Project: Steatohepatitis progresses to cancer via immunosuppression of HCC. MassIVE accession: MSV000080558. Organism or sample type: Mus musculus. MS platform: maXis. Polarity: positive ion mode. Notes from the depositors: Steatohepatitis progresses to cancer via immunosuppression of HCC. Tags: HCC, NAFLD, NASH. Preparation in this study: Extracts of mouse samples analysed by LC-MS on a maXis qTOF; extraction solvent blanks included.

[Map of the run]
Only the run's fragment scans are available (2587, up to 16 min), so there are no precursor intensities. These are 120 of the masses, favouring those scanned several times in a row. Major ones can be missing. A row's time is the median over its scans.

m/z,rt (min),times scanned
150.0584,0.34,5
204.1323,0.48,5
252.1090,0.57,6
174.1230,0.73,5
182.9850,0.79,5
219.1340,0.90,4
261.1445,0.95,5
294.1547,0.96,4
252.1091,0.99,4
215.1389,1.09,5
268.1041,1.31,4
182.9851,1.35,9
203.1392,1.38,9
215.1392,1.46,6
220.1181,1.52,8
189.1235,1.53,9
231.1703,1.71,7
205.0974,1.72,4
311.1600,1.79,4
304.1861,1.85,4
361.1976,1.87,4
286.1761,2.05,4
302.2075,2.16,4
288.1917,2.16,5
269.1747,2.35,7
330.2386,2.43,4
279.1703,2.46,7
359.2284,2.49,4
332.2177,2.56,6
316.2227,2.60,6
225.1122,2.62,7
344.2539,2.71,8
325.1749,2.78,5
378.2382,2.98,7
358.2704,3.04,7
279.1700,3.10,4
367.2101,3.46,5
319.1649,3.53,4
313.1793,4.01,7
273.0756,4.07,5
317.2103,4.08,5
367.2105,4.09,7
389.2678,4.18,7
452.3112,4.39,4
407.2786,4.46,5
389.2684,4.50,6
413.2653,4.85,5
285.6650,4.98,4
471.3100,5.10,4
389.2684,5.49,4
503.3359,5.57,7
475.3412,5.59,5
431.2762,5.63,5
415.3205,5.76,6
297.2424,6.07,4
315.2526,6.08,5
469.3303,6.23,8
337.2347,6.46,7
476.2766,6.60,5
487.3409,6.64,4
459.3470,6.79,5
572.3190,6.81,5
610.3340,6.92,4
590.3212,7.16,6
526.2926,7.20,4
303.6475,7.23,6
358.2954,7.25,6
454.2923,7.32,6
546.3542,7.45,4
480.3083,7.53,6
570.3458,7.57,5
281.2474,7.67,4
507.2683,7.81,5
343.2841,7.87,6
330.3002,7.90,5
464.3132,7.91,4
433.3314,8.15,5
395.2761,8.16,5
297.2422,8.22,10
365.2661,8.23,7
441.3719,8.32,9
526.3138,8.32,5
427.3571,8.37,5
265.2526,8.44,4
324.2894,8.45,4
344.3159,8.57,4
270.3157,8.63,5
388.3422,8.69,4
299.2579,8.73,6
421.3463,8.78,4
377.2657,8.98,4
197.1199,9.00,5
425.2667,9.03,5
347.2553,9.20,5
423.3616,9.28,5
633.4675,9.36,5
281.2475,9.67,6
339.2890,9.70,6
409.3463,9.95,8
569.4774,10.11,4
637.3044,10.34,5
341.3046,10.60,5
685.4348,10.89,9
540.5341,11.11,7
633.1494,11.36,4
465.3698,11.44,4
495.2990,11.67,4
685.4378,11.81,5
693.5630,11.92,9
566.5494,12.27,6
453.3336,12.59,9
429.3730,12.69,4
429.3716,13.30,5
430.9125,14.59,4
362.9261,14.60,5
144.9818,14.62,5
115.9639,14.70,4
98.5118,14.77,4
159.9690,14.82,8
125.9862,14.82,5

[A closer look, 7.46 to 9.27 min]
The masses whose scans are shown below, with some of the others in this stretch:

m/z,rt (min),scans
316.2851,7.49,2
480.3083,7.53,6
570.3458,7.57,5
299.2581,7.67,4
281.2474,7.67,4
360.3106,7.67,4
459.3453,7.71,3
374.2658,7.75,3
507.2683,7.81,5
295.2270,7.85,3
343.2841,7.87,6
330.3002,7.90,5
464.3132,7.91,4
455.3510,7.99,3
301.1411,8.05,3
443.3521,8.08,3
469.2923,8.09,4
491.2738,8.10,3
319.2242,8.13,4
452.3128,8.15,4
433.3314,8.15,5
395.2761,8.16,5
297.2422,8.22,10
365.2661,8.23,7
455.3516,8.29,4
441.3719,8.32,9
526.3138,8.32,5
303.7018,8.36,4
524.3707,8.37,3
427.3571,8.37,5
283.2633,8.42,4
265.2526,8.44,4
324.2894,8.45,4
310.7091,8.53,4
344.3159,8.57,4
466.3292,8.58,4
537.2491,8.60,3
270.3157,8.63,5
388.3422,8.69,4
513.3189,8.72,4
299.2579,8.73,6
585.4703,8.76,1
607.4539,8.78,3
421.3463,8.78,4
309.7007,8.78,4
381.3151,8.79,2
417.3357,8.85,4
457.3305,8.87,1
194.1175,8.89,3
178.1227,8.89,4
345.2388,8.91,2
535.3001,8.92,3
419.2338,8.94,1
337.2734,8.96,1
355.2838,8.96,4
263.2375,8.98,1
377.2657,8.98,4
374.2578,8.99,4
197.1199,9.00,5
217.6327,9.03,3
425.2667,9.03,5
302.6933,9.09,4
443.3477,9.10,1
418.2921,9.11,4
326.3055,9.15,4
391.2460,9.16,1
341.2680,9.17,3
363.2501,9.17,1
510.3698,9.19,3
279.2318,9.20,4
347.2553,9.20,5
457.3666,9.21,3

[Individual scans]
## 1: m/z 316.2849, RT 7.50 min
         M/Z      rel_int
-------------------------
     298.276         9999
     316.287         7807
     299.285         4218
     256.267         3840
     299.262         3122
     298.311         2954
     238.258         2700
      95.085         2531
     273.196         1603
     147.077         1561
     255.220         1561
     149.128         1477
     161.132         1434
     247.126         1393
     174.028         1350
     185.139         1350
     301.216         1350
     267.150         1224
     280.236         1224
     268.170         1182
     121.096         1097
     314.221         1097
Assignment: Low-mass fragments fit 95.085 C7H11+.

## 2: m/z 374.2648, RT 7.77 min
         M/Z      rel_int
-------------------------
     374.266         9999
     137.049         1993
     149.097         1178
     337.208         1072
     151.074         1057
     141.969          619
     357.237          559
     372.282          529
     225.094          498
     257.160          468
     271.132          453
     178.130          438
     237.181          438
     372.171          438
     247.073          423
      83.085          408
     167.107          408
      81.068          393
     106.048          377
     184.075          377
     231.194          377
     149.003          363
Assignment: Mass differences fit NH3 to 357.237. Tentative composition C21H37NNaO3+. Another ion of the same compound would help confirm this.

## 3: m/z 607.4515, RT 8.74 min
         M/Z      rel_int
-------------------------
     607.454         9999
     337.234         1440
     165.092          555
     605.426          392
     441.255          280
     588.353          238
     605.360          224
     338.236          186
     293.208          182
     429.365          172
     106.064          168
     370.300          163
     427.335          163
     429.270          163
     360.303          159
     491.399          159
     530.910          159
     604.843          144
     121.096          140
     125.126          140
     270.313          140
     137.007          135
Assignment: Tentative composition C34H64NaO7+. A better scan would help confirm this.

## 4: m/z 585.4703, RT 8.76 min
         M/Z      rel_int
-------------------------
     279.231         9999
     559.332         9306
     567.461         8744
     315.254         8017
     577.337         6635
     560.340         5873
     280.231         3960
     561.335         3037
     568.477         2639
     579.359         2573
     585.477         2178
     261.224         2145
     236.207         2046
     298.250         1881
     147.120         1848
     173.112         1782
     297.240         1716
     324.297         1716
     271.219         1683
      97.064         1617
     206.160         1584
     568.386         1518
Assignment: Mass differences fit H2O to 567.461. Tentative composition C34H65O7+. A better scan would help confirm this. Some main peaks are unassigned, so the spectrum may be mixed.

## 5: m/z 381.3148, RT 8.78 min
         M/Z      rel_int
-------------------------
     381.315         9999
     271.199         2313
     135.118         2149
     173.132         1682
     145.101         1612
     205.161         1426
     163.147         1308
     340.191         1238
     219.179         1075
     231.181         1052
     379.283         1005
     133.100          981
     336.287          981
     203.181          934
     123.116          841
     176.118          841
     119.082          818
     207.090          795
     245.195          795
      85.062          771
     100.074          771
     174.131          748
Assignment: Assigned product ions: 173.132 C13H17+, 145.101 C11H13+, 133.100 C10H13+. Tentative composition C27H41O+.

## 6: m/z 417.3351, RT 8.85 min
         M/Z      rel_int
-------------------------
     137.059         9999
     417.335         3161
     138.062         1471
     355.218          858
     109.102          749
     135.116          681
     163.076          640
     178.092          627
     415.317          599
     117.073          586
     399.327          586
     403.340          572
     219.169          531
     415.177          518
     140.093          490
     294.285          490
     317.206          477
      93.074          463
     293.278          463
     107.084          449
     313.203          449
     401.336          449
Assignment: Assigned ions: 399.327 C27H43O2+, 163.076 C10H11O2+, 137.059 C8H9O2+. Tentative composition C27H45O3+.

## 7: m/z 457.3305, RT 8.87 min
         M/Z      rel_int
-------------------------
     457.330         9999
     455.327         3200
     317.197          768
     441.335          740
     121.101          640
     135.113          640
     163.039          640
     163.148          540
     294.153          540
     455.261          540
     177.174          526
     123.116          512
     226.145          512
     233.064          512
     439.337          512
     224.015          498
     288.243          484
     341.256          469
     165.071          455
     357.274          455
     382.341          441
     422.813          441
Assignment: Low-mass fragments fit 163.148 C12H19+, 123.116 C9H15+, 121.101 C9H13+.

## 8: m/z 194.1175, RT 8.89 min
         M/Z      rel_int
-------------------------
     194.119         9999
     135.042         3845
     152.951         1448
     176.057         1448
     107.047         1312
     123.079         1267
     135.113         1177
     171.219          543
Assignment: Tentative composition C11H16NO2+. Some main peaks are unassigned, so the spectrum may be mixed.

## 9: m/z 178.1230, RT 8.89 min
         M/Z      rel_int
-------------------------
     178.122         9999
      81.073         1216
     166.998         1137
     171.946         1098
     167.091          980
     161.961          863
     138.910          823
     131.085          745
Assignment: Tentative composition C11H16NO+. A better scan would help confirm this.

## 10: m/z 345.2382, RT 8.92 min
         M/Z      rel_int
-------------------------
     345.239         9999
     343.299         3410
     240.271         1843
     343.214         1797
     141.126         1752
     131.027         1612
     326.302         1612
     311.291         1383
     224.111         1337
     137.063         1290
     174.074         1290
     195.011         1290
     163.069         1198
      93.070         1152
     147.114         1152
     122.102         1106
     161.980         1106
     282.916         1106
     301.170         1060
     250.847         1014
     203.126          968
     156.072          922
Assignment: Tentative composition C20H34NaO3+. Another ion of the same compound would help confirm this. Some main peaks are unassigned, so the spectrum may be mixed.

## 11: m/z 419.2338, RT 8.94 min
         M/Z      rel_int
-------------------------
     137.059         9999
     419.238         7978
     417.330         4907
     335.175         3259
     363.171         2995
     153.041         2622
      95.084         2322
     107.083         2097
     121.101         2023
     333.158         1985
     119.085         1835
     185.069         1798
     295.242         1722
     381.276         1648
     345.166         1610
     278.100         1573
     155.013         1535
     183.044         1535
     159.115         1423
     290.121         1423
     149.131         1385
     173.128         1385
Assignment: Mass differences fit C4H8 to 363.171. Low-mass fragments fit 121.101 C9H13+, 119.085 C9H11+.

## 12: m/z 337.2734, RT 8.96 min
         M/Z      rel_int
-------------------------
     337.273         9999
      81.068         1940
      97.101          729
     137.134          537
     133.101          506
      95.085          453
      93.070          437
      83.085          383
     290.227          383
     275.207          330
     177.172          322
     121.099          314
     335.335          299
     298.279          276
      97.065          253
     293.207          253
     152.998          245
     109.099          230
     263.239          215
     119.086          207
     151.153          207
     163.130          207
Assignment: Assigned product ions: 133.101 C10H13+, 97.101 C7H13+. Ion formula C21H37O3+; adduct and structure open.

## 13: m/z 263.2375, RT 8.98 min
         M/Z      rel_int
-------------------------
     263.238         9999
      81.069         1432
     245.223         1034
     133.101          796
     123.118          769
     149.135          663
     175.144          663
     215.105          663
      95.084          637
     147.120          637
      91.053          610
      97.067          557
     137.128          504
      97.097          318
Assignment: Peaks explained: 133.101 C10H13+, 91.053 C7H7+, 81.069 C6H9+. Ion formula C18H31O+; adduct and structure open. May be an in-source fragment.

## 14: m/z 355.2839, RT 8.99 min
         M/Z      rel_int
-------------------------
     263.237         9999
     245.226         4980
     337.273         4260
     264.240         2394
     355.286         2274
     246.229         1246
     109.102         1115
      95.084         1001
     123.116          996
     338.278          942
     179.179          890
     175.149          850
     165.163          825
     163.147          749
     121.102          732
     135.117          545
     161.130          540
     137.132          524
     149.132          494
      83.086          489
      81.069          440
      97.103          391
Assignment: Assigned product ions: 263.237 C18H31O+, 245.226 C18H29+. MG 18:2, C21H38O4, [M+H]+ (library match).

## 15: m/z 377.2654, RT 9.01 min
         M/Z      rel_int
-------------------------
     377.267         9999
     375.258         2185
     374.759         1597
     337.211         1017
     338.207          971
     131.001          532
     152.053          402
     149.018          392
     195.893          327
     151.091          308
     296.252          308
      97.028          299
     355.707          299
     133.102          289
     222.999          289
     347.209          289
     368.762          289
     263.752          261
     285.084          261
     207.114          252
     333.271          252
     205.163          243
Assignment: Comes out with scan 14, and the two masses fit one molecule, C21H38O4, as [M+H]+ there and [M+Na]+ here. The ion is then C21H38NaO4+.

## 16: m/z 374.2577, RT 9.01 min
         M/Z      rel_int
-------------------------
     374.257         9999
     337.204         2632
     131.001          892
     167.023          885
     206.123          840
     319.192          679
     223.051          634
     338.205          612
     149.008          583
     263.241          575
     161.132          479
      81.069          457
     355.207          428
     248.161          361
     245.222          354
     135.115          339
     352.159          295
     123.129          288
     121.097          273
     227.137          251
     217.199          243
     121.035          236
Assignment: Low-mass fragments fit 161.132 C12H17+, 121.097 C4H13N2O2+, 81.069 C6H9+.

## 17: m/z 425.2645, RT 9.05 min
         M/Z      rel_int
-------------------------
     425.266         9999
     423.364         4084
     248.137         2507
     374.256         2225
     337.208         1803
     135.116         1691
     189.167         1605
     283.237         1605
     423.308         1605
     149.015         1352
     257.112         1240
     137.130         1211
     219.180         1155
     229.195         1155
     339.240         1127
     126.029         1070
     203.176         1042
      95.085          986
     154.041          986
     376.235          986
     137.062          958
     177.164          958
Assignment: Tentative composition C25H38NaO4+. Another ion of the same compound would help confirm this.

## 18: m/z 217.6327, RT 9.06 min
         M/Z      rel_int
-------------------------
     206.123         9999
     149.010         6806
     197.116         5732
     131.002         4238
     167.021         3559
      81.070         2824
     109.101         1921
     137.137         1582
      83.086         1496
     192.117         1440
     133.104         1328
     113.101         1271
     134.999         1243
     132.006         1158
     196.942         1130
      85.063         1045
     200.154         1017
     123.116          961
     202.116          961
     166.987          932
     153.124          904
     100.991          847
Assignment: Unknown.

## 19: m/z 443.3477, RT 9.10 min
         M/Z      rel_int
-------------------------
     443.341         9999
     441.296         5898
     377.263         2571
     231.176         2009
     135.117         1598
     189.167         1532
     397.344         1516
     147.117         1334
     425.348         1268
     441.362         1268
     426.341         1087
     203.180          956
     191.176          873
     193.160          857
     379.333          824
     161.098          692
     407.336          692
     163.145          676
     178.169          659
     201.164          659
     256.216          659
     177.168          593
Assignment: Mass differences fit CH2O2 + H2O to 379.333. Low-mass fragments fit 147.117 C11H15+, 135.117 C10H15+.

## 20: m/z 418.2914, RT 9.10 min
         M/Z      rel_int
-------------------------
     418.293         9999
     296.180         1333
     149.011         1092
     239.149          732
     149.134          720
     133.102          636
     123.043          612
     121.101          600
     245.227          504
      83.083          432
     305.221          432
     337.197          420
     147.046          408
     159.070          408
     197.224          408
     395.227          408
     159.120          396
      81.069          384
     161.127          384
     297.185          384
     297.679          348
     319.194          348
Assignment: Tentative composition C23H41NNaO4+. Another ion of the same compound would help confirm this.

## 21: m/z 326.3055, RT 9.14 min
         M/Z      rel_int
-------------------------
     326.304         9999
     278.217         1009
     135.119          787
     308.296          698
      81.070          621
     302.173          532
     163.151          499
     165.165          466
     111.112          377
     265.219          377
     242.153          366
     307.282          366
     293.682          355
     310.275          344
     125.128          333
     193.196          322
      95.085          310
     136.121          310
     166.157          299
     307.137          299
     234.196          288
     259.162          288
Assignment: Mass differences fit H2O to 308.296. Peaks explained: 310.275 C19H36NO2+, 308.296 C20H38NO+, 193.196 C14H25+, 95.085 C7H11+, 81.070 C6H9+. Ion formula C20H40NO2+; adduct and structure open.

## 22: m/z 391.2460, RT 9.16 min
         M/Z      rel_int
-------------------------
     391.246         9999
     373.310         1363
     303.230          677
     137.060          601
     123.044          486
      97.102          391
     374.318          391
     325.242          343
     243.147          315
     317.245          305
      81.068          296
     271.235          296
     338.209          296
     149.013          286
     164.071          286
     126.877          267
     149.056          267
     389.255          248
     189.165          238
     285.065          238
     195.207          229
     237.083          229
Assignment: Mass differences fit C2H2O3 to 317.245. Tentative composition C21H36NaO5+. Another ion of the same compound would help confirm this.

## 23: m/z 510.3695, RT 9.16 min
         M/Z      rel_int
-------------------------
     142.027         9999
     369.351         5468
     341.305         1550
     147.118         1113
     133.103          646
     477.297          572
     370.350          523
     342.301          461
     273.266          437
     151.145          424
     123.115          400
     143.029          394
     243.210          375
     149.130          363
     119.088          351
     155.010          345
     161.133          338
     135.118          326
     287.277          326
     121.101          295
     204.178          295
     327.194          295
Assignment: Mass differences fit C2H8NO4P to 369.351. Assigned product ions: 369.351 C27H45+, 142.027 C2H9NO4P+. Likely CC(C)CCCC(C)C1CCC2C3CC=C4CC(OP(=O)(O)OCCN)CCC4(C)C3CCC12C or a close isomer (C29H52NO4P, [M+H]+).
Structure candidates for C29H52NO4P [M+H]+, most likely first: 34% CC(C)CCCC(C)C1CCC2C3CC=C4CC(OP(=O)(O)OCCN)CCC4(C)C3CCC12C; 66% something else

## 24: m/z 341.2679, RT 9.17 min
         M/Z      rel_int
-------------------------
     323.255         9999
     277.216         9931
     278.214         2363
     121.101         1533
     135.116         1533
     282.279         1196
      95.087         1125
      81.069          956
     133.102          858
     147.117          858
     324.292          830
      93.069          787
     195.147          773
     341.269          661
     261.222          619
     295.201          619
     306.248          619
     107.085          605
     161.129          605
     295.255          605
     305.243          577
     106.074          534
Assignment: Tentative composition C20H37O4+. A better scan would help confirm this.

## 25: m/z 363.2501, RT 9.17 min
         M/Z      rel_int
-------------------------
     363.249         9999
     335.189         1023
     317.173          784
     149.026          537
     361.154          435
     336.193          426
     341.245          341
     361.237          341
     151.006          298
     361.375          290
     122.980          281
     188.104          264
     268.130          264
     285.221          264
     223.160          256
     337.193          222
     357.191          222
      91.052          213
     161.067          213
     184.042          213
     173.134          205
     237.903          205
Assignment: Tentative composition C20H36NaO4+. A better scan would help confirm this.

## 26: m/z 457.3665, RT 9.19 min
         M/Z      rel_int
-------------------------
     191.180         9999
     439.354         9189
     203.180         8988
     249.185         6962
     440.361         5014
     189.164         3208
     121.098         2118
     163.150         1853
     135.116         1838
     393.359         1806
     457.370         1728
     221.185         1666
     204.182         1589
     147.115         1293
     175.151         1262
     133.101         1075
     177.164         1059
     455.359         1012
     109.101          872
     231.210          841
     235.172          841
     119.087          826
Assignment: Ion formula C30H49O3+; adduct and structure open. A better scan would help confirm this.
Structure candidates for C30H48O3 [M+H]+, most likely first: 9% Katonic acid, CC1(C(=O)O)CCC2(C)CCC3(C)C(=CCC4C5(C)CCC(O)C(C)(C)C5CCC43C)C2C1; 7% Oleanolic acid, CC1(C)CCC2(C(=O)O)CCC3(C)C(=CCC4C5(C)CCC(O)C(C)(C)C5CCC43C)C2C1; 6% Ursolic acid (Malol), CC1CC(C(=O)O)C2CCC3(C)C(=CCC4C5(C)CCC(O)C(C)(C)C5CCC43C)C2C1C; 78% something else

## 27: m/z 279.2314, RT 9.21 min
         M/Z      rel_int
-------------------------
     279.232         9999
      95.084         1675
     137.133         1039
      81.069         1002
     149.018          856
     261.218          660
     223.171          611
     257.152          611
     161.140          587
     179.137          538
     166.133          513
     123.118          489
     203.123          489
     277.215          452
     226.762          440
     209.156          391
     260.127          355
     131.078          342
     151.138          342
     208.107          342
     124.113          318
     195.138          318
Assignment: Fragments: 195.138 C12H19O2+, 137.133 C10H17+, 81.069 C6H9+. Ion formula C18H31O2+; adduct and structure open.

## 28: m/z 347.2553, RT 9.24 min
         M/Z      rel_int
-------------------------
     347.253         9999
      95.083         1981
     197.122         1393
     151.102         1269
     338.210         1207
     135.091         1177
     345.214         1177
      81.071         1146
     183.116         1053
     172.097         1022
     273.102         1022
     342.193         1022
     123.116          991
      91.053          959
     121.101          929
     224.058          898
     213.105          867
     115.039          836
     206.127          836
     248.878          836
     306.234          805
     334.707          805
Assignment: Low-mass fragments fit 172.097 C8H14NO3+, 135.091 C8H11N2+, 123.116 C9H15+, 121.101 C9H13+, 91.053 C7H7+. Possible markers: 91.053 (benzyl or tropylium).

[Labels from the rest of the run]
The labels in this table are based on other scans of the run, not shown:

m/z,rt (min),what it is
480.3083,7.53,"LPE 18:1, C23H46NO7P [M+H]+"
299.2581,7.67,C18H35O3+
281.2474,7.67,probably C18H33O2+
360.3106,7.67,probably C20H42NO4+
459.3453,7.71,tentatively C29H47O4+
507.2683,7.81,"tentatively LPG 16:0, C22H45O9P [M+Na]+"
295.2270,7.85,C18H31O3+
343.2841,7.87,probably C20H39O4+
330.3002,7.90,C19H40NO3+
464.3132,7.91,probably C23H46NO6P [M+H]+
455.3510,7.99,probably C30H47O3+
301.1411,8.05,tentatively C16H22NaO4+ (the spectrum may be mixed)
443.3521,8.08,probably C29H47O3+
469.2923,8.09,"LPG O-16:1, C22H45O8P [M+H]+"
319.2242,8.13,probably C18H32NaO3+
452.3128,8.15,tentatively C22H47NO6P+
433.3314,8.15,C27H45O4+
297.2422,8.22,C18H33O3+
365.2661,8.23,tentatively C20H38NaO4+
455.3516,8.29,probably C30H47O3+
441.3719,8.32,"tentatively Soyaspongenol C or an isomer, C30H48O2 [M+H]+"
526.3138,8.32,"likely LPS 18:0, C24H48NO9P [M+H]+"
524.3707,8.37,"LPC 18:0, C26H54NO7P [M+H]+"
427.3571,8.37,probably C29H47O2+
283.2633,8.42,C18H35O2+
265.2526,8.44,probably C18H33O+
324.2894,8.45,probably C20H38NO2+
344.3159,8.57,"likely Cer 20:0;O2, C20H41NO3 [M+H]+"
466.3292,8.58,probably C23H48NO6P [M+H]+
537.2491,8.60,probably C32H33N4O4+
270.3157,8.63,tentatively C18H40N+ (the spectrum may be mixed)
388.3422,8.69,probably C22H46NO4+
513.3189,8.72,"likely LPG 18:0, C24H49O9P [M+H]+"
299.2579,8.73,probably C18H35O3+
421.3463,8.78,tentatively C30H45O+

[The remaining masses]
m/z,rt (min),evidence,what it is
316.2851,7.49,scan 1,unknown
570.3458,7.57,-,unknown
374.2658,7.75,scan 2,tentatively C21H37NNaO3+
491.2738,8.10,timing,probably [M+Na]+ of the molecule that gives 469.2923 (LPG O-16:1)
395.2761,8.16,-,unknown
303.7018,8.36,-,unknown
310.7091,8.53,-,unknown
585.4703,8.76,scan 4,tentatively C34H65O7+ (the spectrum may be mixed)
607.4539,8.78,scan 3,tentatively C34H64NaO7+
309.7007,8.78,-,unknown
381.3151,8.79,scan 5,tentatively C27H41O+
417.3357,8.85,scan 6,tentatively C27H45O3+
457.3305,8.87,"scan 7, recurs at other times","unknown (perhaps background, or a peak's tail)"
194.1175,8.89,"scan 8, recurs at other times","tentatively C11H16NO2+ (the spectrum may be mixed) (perhaps background, or a peak's tail)"
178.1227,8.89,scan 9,tentatively C11H16NO+
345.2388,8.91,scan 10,tentatively C20H34NaO3+ (the spectrum may be mixed)
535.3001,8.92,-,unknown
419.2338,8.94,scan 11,unknown
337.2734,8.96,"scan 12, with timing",probably [M+H-H2O]+ of the molecule that gives 355.2838 (putatively MG 18:2)
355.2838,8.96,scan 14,"putatively MG 18:2, C21H38O4 [M+H]+"
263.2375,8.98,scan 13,probably C18H31O+
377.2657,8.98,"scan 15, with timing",probably [M+Na]+ of the molecule that gives 355.2838 (putatively MG 18:2)
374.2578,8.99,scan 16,unknown
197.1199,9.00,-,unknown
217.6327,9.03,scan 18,unknown
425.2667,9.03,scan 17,tentatively C25H38NaO4+
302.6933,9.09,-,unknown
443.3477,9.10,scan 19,unknown
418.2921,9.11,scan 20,tentatively C23H41NNaO4+
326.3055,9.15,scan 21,probably C20H40NO2+
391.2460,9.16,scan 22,tentatively C21H36NaO5+
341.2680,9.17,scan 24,tentatively C20H37O4+
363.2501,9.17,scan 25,tentatively C20H36NaO4+
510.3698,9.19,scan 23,"likely CC(C)CCCC(C)C1CCC2C3CC=C4CC(OP(=O)(O)OCCN)CCC4(C)C3CCC12C or an isomer, C29H52NO4P [M+H]+"
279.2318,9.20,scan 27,probably C18H31O2+
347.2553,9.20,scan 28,unknown
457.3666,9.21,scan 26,probably C30H49O3+

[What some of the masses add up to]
- At 8.09 min, 2 masses probably come from one molecule, LPG O-16:1 (C22H45O8P): 469.2923 [M+H]+ and 491.2738 [M+Na]+.
- At 8.96 min, 3 masses probably come from one molecule, putatively MG 18:2 (C21H38O4): 355.2838 [M+H]+, 377.2657 [M+Na]+ and 337.2734 [M+H-H2O]+.